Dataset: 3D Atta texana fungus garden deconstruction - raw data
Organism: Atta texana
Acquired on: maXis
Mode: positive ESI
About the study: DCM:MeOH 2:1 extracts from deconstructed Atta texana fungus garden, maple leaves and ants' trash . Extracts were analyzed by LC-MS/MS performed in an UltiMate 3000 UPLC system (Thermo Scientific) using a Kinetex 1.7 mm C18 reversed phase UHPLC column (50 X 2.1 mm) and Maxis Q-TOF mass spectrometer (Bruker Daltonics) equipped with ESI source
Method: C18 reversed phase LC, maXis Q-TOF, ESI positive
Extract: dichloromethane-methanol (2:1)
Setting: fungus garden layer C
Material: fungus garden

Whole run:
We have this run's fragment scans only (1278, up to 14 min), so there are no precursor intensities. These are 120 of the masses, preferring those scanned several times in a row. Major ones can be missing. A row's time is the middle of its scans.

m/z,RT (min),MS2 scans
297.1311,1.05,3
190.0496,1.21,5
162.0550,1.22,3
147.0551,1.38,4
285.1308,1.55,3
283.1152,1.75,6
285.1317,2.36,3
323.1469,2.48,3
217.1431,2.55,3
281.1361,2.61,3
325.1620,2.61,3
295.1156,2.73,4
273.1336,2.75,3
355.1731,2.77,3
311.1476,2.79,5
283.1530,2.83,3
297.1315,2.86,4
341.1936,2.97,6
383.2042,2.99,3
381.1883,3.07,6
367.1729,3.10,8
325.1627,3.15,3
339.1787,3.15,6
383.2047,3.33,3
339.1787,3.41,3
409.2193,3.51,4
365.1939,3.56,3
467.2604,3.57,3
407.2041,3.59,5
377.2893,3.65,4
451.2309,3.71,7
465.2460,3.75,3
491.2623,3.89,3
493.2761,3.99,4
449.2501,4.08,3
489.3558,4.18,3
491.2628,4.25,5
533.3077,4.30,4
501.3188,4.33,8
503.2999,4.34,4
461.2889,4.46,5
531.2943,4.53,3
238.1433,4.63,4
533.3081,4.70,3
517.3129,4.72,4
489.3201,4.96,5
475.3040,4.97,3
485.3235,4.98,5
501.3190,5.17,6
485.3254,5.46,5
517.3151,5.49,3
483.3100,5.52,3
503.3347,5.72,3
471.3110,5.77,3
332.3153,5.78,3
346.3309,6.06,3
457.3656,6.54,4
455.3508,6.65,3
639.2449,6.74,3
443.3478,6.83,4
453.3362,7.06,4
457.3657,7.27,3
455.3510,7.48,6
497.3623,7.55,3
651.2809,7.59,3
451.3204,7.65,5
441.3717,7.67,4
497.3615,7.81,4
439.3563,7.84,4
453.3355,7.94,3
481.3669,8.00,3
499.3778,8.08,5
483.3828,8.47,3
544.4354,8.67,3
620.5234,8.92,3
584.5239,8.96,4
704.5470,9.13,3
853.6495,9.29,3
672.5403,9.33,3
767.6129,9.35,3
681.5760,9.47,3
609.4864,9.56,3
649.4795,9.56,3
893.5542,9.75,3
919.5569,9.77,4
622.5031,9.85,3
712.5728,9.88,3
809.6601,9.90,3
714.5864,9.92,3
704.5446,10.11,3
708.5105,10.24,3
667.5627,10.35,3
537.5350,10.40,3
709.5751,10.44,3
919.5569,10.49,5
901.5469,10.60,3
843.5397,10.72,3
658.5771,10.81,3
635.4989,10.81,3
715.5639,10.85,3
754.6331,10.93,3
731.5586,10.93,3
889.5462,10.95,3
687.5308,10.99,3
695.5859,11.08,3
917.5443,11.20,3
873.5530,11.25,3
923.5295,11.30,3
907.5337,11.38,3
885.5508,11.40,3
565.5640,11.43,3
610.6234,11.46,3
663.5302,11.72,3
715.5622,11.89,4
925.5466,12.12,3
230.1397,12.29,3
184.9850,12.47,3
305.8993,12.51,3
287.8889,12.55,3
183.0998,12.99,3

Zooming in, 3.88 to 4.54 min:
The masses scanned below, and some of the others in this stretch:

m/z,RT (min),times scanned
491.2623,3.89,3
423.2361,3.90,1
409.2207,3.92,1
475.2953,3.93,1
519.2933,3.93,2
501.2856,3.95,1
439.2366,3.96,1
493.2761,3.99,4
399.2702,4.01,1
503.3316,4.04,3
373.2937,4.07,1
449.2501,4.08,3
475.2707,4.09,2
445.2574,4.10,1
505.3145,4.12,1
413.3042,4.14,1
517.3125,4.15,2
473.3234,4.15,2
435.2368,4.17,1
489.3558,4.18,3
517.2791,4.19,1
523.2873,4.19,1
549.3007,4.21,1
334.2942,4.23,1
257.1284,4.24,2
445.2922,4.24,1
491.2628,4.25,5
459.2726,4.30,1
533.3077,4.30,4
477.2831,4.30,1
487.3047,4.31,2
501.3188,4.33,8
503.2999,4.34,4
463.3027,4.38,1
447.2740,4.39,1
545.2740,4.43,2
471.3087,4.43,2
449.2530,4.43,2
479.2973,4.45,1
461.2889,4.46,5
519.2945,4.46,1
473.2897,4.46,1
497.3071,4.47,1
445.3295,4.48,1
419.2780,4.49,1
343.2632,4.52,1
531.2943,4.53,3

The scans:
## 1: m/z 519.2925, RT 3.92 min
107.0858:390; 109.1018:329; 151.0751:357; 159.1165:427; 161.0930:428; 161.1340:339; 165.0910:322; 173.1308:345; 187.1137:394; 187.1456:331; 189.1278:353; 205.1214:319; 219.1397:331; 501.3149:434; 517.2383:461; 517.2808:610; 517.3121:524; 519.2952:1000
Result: Best ion formula, uncertain: C29H43O8+. A better scan would help confirm this.

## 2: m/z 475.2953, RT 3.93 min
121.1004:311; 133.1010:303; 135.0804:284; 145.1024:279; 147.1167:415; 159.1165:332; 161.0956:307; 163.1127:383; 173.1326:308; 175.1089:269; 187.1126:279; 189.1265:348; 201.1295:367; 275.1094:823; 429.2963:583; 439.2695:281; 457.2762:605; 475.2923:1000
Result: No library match. Formula: undetermined. By mass alone: 173.1326 C13H17+, 159.1165 C12H15+, 135.0804 C9H11O+.

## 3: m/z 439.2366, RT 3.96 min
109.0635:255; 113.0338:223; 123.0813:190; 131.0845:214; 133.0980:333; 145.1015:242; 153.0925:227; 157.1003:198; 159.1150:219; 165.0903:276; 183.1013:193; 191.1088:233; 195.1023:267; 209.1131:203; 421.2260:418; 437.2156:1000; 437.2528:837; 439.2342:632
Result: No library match. Formula: undetermined. Precursor loses H2O to 421.2260. By mass alone: 157.1003 C12H13+, 113.0338 C4H5N2O2+.

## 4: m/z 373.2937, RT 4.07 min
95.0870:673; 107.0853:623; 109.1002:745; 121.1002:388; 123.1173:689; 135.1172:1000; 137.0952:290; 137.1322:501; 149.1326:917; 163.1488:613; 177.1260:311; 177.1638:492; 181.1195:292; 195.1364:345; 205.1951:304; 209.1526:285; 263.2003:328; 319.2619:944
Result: Likely formula C21H40O5 ([M+H]+, ion C21H41O5+).
Assigned peaks: m/z 107.0853 C8H11+; m/z 109.1002 C8H13+; m/z 123.1173 C9H15+; m/z 137.0952 C9H13O+; m/z 137.1322 C10H17+; m/z 149.1326 C11H17+; m/z 163.1488 C12H19+; m/z 177.1638 C13H21+; m/z 205.1951 C15H25+; m/z 319.2619 C21H35O2+ (3 H2O lost)

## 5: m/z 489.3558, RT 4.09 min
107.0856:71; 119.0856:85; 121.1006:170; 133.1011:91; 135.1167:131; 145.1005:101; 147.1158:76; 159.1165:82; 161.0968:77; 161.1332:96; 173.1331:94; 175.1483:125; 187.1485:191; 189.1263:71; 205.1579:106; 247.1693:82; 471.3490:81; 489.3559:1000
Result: Ion formula C30H49O5+; adduct and structure open.
Assigned peaks: m/z 107.0856 C8H11+; m/z 119.0856 C9H11+; m/z 159.1165 C12H15+; m/z 161.0968 C11H13O+; m/z 161.1332 C12H17+; m/z 173.1331 C13H17+; m/z 175.1483 C13H19+; m/z 187.1485 C14H19+; m/z 189.1263 C13H17O+; m/z 205.1579 C14H21O+; m/z 247.1693 C16H23O2+; m/z 471.3490 C30H47O4+ (H2O lost); m/z 489.3559 C30H49O5+ (precursor)

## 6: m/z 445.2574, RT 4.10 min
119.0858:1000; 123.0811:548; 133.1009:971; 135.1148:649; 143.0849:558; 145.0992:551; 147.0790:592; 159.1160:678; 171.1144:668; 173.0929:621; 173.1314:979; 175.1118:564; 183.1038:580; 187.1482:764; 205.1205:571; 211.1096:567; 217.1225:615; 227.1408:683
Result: Best ion formula, uncertain: C26H37O6+.

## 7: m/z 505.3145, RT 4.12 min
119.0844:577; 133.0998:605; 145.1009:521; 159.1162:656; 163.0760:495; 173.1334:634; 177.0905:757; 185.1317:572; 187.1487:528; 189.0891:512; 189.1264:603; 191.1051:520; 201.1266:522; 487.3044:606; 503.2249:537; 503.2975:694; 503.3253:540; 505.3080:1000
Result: Best ion formula, uncertain: C29H45O7+.

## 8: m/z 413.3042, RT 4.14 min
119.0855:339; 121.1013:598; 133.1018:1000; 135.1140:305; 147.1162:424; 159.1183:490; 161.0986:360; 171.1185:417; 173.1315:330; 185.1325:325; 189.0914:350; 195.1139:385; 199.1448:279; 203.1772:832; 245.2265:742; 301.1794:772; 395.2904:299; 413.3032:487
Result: Ion formula C27H41O3+; adduct and structure open.

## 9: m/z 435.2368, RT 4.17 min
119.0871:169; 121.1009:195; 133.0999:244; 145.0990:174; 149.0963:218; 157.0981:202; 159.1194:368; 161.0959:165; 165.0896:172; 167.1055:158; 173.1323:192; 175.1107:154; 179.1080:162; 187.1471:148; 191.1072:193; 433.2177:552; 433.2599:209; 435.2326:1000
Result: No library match. Formula: undetermined. By mass alone: 173.1323 C13H17+, 149.0963 C10H13O+.

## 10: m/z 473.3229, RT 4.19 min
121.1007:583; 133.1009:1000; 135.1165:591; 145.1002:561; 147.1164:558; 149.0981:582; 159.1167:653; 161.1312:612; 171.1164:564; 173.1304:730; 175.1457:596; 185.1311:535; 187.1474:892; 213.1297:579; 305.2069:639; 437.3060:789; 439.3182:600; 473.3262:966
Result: Best ion formula, uncertain: C29H45O5+. A better scan would help confirm this.

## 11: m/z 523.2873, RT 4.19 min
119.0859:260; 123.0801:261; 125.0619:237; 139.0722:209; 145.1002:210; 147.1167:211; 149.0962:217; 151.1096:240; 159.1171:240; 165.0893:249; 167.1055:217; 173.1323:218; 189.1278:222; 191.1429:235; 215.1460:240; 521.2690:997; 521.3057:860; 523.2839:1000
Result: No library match. Formula: undetermined. By mass alone: 173.1323 C13H17+, 159.1171 C12H15+, 149.0962 C10H13O+, 119.0859 C9H11+.

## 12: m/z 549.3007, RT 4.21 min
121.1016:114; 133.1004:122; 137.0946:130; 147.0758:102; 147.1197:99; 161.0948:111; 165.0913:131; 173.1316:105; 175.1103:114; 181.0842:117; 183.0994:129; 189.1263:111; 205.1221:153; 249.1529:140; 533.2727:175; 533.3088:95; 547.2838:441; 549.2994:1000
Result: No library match. Formula: undetermined. By mass alone: 173.1316 C13H17+, 165.0913 C10H13O2+, 147.0758 C5H11N2O3+.

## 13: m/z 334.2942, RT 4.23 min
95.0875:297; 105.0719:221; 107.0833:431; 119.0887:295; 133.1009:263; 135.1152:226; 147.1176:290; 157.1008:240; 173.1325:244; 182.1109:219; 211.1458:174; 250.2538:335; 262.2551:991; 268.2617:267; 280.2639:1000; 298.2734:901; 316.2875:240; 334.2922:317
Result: Best ion formula, uncertain: C18H40NO4+.

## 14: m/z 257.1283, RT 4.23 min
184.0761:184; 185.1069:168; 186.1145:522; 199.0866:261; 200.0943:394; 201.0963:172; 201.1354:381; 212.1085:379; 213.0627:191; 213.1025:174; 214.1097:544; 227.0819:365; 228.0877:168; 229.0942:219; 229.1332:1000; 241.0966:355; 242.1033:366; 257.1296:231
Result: Ion formula C15H17N2O2+; adduct and structure open.
Assigned peaks: m/z 184.0761 C12H10NO+ (C3H7NO lost); m/z 185.1069 C12H13N2+ (C3H4O2 lost); m/z 186.1145 C12H14N2+•; m/z 199.0866 C12H11N2O+ (C3H6O lost); m/z 200.0943 C12H12N2O+•; m/z 213.1025 C13H13N2O+ (C2H4O lost); m/z 214.1097 C13H14N2O+•; m/z 227.0819 C13H11N2O2+ (C2H6 lost); m/z 229.1332 C14H17N2O+ (CO lost); m/z 241.0966 C14H13N2O2+ (CH4 lost); m/z 257.1296 C15H17N2O2+ (precursor)

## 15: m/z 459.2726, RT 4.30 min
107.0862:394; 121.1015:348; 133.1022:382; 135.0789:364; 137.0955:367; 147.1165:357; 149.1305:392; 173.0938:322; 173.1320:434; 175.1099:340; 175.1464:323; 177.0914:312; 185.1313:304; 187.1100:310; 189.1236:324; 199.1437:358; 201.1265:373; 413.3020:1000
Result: Best ion formula, uncertain: C27H39O6+.

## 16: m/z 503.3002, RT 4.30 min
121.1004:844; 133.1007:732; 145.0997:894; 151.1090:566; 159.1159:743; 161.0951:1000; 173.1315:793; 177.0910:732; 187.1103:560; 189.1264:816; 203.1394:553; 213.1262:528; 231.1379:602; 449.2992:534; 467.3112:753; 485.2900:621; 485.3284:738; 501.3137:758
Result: Best ion formula, uncertain: C29H43O7+.
Assigned peaks: m/z 159.1159 C12H15+; m/z 161.0951 C11H13O+; m/z 173.1315 C13H17+; m/z 177.0910 C11H13O2+; m/z 189.1264 C13H17O+; m/z 213.1262 C15H17O+; m/z 231.1379 C15H19O2+; m/z 485.2900 C29H41O6+ (H2O lost)
Chance of each structure for C29H42O7 [M+H]+: Spirofungin A, CC(C=CC(O)C(C)C=CC(=O)O)=CCC1OC2(CCC(C)C(C=CC(C)=CC(=O)O)O2)CCC1C (0.13); other (0.87)

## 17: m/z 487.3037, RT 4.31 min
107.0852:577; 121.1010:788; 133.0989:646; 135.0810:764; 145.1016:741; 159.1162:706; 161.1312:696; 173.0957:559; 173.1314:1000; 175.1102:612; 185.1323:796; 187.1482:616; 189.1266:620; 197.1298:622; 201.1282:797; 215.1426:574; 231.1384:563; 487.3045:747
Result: Best ion formula, uncertain: C29H43O6+.
Assigned peaks: m/z 107.0852 C8H11+; m/z 135.0810 C9H11O+; m/z 159.1162 C12H15+; m/z 173.0957 C12H13O+; m/z 173.1314 C13H17+; m/z 185.1323 C14H17+; m/z 187.1482 C14H19+; m/z 189.1266 C13H17O+; m/z 201.1282 C14H17O+; m/z 215.1426 C15H19O+; m/z 231.1384 C15H19O2+; m/z 487.3045 C29H43O6+ (precursor)

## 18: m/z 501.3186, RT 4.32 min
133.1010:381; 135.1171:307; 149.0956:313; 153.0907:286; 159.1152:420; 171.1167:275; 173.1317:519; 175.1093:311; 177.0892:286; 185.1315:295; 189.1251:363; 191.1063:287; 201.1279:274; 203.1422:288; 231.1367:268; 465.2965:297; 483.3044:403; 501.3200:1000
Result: Ion formula C30H45O6+; adduct and structure open. A better scan would help confirm this.
Assigned peaks: m/z 149.0956 C10H13O+; m/z 153.0907 C9H13O2+; m/z 171.1167 C13H15+; m/z 173.1317 C13H17+; m/z 185.1315 C14H17+; m/z 191.1063 C12H15O2+; m/z 201.1279 C14H17O+; m/z 203.1422 C14H19O+; m/z 231.1367 C15H19O2+; m/z 501.3200 C30H45O6+ (precursor)

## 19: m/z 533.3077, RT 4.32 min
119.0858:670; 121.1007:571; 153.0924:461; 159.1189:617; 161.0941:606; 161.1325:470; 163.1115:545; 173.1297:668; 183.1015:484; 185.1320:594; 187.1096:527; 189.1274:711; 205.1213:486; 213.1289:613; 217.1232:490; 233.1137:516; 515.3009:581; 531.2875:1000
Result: Best ion formula, uncertain: C28H46NaO8+. A better scan would help confirm this.
Assigned peaks: m/z 119.0858 C9H11+; m/z 161.0941 C9H14NaO+; m/z 161.1325 C12H17+; m/z 163.1115 C11H15O+; m/z 183.1015 C10H15O3+; m/z 185.1320 C14H17+; m/z 187.1096 C11H16NaO+; m/z 189.1274 C13H17O+; m/z 205.1213 C13H17O2+; m/z 217.1232 C14H17O2+; m/z 233.1137 C12H18NaO3+

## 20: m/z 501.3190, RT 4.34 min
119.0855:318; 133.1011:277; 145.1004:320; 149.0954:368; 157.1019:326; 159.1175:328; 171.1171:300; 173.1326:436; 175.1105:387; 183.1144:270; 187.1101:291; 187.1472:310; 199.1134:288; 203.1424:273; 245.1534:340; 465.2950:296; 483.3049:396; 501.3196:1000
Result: Best ion formula, uncertain: C30H45O6+.

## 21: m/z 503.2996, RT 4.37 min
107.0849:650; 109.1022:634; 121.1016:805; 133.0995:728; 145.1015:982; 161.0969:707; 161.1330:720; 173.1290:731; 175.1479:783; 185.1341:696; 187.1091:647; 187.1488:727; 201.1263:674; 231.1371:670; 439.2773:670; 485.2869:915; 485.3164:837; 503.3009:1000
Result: Ion formula C29H43O7+; adduct and structure open.
Assigned peaks: m/z 107.0849 C8H11+; m/z 161.0969 C11H13O+; m/z 161.1330 C12H17+; m/z 175.1479 C13H19+; m/z 187.1488 C14H19+; m/z 201.1263 C14H17O+; m/z 231.1371 C15H19O2+; m/z 485.2869 C29H41O6+ (H2O lost); m/z 503.3009 C29H43O7+ (precursor)

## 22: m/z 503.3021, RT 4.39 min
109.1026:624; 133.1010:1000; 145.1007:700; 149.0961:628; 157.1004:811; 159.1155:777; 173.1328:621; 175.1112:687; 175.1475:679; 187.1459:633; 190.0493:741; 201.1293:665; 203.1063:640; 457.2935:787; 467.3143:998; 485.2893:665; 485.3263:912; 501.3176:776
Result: Best ion formula, uncertain: C29H43O7+. A better scan would help confirm this.

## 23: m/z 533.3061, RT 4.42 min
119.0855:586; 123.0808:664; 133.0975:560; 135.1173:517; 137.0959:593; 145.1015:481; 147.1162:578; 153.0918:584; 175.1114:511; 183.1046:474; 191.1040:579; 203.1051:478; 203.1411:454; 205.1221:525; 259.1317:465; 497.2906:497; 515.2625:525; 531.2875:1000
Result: Best ion formula, uncertain: C28H46NaO8+. A better scan would help confirm this.
Assigned peaks: m/z 119.0855 C9H11+; m/z 123.0808 C8H11O+; m/z 137.0959 C9H13O+; m/z 153.0918 C9H13O2+; m/z 175.1114 C12H15O+; m/z 191.1040 C10H16NaO2+; m/z 203.1051 C11H16NaO2+; m/z 203.1411 C12H20NaO+; m/z 205.1221 C13H17O2+; m/z 259.1317 C16H19O3+

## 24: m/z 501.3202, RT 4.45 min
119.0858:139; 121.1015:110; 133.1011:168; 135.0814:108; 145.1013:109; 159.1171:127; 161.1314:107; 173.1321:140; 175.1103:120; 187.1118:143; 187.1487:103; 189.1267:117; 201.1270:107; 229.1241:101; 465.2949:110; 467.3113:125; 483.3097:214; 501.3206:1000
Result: Ion formula C30H45O6+; adduct and structure open.
Assigned peaks: m/z 119.0858 C9H11+; m/z 159.1171 C12H15+; m/z 161.1314 C12H17+; m/z 173.1321 C13H17+; m/z 187.1118 C13H15O+; m/z 187.1487 C14H19+; m/z 189.1267 C13H17O+; m/z 201.1270 C14H17O+; m/z 483.3097 C30H43O5+ (H2O lost); m/z 501.3206 C30H45O6+ (precursor)

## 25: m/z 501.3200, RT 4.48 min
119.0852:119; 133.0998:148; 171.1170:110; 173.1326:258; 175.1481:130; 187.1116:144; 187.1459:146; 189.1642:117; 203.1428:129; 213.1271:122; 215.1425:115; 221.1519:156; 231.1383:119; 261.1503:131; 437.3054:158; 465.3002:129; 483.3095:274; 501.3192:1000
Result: Likely formula C30H44O6 ([M+H]+, ion C30H45O6+).
Assigned peaks: m/z 119.0852 C9H11+; m/z 171.1170 C13H15+; m/z 173.1326 C13H17+; m/z 175.1481 C13H19+; m/z 187.1116 C13H15O+; m/z 189.1642 C14H21+; m/z 203.1428 C14H19O+; m/z 213.1271 C15H17O+; m/z 215.1425 C15H19O+; m/z 231.1383 C15H19O2+; m/z 437.3054 C29H41O3+ (CH2O2 + H2O lost); m/z 465.3002 C30H41O4+ (2 H2O lost); m/z 483.3095 C30H43O5+ (H2O lost); m/z 501.3192 C30H45O6+ (precursor)

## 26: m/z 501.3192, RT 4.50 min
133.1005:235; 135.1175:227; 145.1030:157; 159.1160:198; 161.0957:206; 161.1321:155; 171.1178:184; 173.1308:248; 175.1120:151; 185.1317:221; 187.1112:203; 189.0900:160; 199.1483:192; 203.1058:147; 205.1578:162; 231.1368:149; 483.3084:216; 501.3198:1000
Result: Best ion formula, uncertain: C30H45O6+.
Assigned peaks: m/z 159.1160 C12H15+; m/z 161.0957 C11H13O+; m/z 161.1321 C12H17+; m/z 175.1120 C12H15O+; m/z 185.1317 C14H17+; m/z 187.1112 C13H15O+; m/z 189.0900 C12H13O2+; m/z 199.1483 C15H19+; m/z 203.1058 C13H15O2+; m/z 205.1578 C14H21O+; m/z 231.1368 C15H19O2+; m/z 483.3084 C30H43O5+ (H2O lost); m/z 501.3198 C30H45O6+ (precursor)

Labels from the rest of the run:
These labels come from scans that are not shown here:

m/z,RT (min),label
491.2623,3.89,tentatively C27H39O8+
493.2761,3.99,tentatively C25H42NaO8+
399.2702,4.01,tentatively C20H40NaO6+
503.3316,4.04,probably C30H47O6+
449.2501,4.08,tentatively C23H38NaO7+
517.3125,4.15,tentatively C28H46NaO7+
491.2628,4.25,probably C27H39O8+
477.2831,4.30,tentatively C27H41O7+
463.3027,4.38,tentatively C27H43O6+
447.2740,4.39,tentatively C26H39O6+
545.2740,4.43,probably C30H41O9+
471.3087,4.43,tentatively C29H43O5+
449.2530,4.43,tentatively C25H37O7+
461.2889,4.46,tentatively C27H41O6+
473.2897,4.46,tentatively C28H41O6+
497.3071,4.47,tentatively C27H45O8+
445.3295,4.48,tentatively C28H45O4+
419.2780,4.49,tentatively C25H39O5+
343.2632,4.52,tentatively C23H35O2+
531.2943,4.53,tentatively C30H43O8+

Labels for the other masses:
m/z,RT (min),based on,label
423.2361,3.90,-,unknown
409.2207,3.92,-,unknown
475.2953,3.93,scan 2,unknown
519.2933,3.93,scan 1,tentatively C29H43O8+
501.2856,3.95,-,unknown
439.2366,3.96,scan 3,unknown
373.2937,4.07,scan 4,probably C21H40O5 [M+H]+
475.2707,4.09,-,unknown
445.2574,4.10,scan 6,tentatively C26H37O6+
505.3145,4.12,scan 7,tentatively C29H45O7+
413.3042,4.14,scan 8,probably C27H41O3+
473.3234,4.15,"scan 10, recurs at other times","tentatively C29H45O5+ (perhaps background, or a peak's tail)"
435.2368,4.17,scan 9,unknown
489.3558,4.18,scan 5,C30H49O5+
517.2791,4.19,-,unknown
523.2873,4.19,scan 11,unknown
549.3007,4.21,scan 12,unknown
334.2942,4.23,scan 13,tentatively C18H40NO4+
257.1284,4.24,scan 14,C15H17N2O2+
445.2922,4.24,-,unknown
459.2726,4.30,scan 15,tentatively C27H39O6+
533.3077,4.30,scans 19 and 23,tentatively C28H46NaO8+
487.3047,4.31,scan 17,tentatively C29H43O6+
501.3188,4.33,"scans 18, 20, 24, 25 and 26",probably C30H44O6 [M+H]+
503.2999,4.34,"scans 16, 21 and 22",tentatively C29H43O7+
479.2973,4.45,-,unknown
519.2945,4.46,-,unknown